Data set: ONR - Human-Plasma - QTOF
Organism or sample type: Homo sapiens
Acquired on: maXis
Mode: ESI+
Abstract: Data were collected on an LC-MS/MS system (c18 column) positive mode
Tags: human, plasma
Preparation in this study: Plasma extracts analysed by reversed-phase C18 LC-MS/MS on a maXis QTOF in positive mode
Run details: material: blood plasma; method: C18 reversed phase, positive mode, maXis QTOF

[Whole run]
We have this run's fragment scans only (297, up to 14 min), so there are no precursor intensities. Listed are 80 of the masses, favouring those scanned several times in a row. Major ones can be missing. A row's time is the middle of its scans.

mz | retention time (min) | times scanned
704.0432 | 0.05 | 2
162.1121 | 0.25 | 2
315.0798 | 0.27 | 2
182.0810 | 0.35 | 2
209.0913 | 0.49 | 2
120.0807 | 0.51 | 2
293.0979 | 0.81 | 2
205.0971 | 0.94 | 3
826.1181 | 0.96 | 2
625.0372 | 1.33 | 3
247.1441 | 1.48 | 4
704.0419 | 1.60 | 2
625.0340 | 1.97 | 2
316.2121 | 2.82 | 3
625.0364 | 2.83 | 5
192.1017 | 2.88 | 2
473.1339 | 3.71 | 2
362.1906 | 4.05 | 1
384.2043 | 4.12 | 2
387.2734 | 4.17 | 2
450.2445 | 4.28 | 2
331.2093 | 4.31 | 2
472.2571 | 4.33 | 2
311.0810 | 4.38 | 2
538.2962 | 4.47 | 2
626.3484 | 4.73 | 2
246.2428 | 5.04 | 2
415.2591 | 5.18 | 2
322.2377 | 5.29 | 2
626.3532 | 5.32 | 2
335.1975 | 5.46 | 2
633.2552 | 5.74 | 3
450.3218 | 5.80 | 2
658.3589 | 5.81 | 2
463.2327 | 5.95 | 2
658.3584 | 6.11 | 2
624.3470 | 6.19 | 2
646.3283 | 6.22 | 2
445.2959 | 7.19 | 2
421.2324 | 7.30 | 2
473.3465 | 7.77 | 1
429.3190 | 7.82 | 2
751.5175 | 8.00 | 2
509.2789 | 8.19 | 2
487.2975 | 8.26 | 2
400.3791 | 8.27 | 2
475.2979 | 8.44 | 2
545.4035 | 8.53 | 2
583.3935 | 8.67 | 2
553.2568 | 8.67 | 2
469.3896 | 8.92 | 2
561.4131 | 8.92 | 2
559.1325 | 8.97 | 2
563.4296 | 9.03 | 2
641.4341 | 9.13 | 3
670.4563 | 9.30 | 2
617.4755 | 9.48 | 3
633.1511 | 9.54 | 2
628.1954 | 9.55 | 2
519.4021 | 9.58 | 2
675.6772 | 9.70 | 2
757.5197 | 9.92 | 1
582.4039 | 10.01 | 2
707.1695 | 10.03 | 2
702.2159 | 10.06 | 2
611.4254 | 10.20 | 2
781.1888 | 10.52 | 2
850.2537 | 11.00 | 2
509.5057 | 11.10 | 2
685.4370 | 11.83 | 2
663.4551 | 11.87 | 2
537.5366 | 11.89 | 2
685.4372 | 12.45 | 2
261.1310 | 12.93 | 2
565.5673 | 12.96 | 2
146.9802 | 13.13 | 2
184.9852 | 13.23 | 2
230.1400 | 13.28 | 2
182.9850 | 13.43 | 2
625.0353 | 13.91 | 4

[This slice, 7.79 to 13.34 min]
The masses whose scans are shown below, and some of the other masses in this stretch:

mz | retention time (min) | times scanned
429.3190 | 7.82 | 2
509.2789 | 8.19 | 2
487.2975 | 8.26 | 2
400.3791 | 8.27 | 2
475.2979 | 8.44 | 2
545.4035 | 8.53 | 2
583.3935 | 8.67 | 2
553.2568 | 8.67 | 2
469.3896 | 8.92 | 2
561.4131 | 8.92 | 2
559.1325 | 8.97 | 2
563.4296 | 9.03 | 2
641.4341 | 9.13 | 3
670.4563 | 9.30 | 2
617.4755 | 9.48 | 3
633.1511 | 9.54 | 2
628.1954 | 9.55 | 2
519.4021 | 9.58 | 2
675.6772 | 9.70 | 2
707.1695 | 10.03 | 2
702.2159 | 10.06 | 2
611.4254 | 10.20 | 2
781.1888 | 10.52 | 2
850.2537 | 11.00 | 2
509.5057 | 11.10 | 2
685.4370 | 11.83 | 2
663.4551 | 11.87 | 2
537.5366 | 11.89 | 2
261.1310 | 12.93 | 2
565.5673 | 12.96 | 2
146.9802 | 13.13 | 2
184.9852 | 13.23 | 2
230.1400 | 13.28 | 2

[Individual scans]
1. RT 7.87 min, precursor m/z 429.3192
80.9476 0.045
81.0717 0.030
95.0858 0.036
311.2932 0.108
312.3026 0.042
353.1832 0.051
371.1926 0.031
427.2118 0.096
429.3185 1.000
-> Composition C24H45O6+; not identified further. This scan alone may not settle the call.

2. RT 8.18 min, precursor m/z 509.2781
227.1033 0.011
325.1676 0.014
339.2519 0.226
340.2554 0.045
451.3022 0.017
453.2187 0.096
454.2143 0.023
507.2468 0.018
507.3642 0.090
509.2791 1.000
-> Ion formula probably C29H43NaO4P+. This ion alone may not settle the call.

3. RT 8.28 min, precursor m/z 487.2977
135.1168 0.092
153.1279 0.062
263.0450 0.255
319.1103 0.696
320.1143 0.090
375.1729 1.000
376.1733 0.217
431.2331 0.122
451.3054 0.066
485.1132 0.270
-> [M+H]+ of C29H43O4P; best candidate, uncertain: CC(C)(C)c1cc2c(c(C(C)(C)C)c1)OP(=O)(O)Oc1c(cc(C(C)(C)C)cc1C(C)(C)C)C2. Estimated probability 0.58.
Candidates for C29H43O4P [M+H]+, with the chance of each:
CC(C)(C)c1cc2c(c(C(C)(C)C)c1)OP(=O)(O)Oc1c(cc(C(C)(C)C)cc1C(C)(C)C)C2 (0.58)
other (0.42)
Assigned peaks:
135.1168: C10H15+
153.1279: C10H17O+
319.1103: C17H20O4P+
375.1729: C21H28O4P+
431.2331: C25H36O4P+ (C4H8 lost)

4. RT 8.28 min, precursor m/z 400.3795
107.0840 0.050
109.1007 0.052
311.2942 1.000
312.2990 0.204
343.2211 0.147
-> Ion formula probably C24H50NO3+. Estimated probability 0.86.
Candidates for C24H50NO3 [M]+, with the chance of each:
2-hydroxyethyl-dimethyl-(2-octadecanoyloxyethyl)azanium, CCCCCCCCCCCCCCCCCC(=O)OCC[N+](C)(C)CCO (0.45)
other (0.55)
Assigned peaks:
109.1007: C8H13+
311.2942: C20H39O2+ (C4H11NO lost)

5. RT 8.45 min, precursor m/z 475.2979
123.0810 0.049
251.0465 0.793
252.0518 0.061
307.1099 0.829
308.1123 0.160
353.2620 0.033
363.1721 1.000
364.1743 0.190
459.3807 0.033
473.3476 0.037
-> C28H44O4P+; most likely C28H43O4P as [M+H]+. No structure assigned. Estimated probability 0.90. Class: Organic phosphoric acids and derivatives.
Assigned peaks:
123.0810: C8H11O+
251.0465: C12H12O4P+
307.1099: C16H20O4P+
363.1721: C20H28O4P+

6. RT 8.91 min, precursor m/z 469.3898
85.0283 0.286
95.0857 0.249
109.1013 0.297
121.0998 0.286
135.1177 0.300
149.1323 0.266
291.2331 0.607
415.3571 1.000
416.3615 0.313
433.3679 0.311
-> Ion formula probably C28H53O5+. Estimated probability 0.71.
Assigned peaks:
85.0283: C4H5O2+
95.0857: C7H11+
109.1013: C8H13+
149.1323: C11H17+
415.3571: C28H47O2+ (3 H2O lost)
433.3679: C28H49O3+ (2 H2O lost)

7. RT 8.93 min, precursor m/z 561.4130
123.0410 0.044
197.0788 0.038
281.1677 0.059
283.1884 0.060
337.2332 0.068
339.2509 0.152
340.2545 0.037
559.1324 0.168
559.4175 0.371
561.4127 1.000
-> Ion formula probably C34H57O6+. This scan alone may not settle the call.

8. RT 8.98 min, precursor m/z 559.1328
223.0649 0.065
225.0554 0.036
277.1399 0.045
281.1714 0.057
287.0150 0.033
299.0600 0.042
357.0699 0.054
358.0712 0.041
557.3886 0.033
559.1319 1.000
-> Likely siloxane background ion. This scan alone may not settle the call. Estimated probability 0.93.

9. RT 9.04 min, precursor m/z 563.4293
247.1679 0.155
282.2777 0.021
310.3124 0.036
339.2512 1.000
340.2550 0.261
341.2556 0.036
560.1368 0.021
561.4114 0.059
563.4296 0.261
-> Ion formula probably C32H60NaO6+. This scan alone may not settle the call. Estimated probability 0.65.
Assigned peaks:
247.1679: C16H23O2+
563.4296: C32H60NaO6+ precursor

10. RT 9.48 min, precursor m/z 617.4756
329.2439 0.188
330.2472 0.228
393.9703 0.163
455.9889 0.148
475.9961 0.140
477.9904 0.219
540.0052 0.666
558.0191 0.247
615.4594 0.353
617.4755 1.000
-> Ion formula probably C36H66NaO6+. This scan alone may not settle the call. Much of the strong signal is not assigned to this ion.

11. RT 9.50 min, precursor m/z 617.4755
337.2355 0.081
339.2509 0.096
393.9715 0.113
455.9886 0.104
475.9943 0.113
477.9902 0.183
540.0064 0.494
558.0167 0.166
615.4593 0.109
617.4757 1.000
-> Ion formula probably C36H66NaO6+. This scan alone may not settle the call. Much of the strong signal is not assigned to this ion.

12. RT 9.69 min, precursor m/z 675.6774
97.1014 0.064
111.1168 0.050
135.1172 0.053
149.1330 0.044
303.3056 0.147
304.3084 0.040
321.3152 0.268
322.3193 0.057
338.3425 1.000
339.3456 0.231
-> Composition C44H87N2O2+; not identified further. Estimated probability 0.99.
Assigned peaks:
97.1014: C7H13+
111.1168: C8H15+
135.1172: C10H15+
149.1330: C11H17+
303.3056: C22H39+
321.3152: C22H41O+
338.3425: C22H44NO+

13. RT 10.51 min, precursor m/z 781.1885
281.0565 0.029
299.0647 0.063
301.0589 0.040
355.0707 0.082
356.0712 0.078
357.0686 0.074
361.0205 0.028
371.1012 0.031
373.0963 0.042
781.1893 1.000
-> Likely siloxane background ion. This scan alone may not settle the call. Estimated probability 0.93.

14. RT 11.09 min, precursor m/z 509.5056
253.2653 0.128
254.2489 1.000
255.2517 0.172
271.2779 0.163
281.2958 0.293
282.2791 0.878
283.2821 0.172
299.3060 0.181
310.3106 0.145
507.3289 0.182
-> Ion formula probably C32H65N2O2+. This scan alone may not settle the call.

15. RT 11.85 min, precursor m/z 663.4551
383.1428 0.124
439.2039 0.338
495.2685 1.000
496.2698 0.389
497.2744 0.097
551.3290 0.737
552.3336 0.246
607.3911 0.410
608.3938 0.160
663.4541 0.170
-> [M+H]+ of Tris(2,4-di-tert-butylphenyl)phosphate (C42H63O4P); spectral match. CC(C)(C)c1ccc(OP(=O)(Oc2ccc(C(C)(C)C)cc2C(C)(C)C)Oc2ccc(C(C)(C)C)cc2C(C)(C)C)c(C(C)(C)C)c1 Stereochemistry is not determined.
Assigned peaks:
439.2039: C26H32O4P+
551.3290: C34H48O4P+
607.3911: C38H56O4P+ (C4H8 lost)

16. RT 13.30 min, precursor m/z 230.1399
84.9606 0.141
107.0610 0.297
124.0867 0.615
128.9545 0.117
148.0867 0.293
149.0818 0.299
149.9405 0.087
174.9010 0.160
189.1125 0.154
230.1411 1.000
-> Composition C12H16N5+; not identified further. Estimated probability 1.00. Class: Diazines.
Assigned peaks:
107.0610: C6H7N2+
124.0867: C6H10N3+
148.0867: C8H10N3+ (C4H6N2 lost)
149.0818: C7H9N4+ (C5H7N lost)
189.1125: C10H13N4+ (C2H3N lost)
230.1411: C12H16N5+ precursor

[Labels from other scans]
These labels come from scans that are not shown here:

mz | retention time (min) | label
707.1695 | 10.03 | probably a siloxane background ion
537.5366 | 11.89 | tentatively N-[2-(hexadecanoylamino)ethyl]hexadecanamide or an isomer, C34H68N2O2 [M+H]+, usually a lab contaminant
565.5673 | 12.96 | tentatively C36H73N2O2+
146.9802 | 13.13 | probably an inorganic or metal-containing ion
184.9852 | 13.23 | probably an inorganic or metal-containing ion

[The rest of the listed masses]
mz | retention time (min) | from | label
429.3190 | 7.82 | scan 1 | probably C24H45O6+
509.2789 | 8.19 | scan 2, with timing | probably [M+Na]+ of the molecule that gives 487.2975 (C29H43O4P), usually a lab contaminant
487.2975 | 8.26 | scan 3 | tentatively CC(C)(C)c1cc2c(c(C(C)(C)C)c1)OP(=O)(O)Oc1c(cc(C(C)(C)C)cc1C(C)(C)C)C2, C29H43O4P [M+H]+, usually a lab contaminant
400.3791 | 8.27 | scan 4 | tentatively C24H50NO3+
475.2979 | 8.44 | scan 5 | probably C28H43O4P [M+H]+
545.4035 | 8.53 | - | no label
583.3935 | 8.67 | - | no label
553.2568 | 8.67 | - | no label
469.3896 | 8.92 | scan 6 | tentatively C28H53O5+
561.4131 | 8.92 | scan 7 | tentatively C34H57O6+
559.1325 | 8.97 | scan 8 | probably a siloxane background ion
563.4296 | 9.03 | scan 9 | tentatively C32H60NaO6+
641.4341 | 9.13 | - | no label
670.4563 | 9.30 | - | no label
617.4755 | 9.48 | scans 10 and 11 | tentatively C36H66NaO6+ (the spectrum may be mixed)
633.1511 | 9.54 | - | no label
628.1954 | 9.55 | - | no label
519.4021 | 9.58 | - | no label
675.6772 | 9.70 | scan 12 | C44H87N2O2+
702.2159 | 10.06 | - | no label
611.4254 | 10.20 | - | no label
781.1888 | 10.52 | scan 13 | probably a siloxane background ion
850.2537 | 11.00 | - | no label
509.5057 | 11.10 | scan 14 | tentatively C32H65N2O2+
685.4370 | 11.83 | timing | probably [M+Na]+ of the molecule that gives 663.4551 (putatively Tris(2,4-di-tert-butylphenyl)phosphate), usually a lab contaminant
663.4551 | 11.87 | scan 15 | putatively Tris(2,4-di-tert-butylphenyl)phosphate, C42H63O4P [M+H]+, usually a lab contaminant
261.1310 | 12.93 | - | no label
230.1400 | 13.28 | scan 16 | C12H16N5+

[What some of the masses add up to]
- At 8.26 min, 2 masses probably come from one molecule, tentatively CC(C)(C)c1cc2c(c(C(C)(C)C)c1)OP(=O)(O)Oc1c(cc(C(C)(C)C)cc1C(C)(C)C)C2 (C29H43O4P), usually a lab contaminant: 487.2975 [M+H]+ and 509.2789 [M+Na]+.
- At 11.87 min, 2 masses probably come from one molecule, putatively Tris(2,4-di-tert-butylphenyl)phosphate (C42H63O4P), usually a lab contaminant: 663.4551 [M+H]+ and 685.4370 [M+Na]+.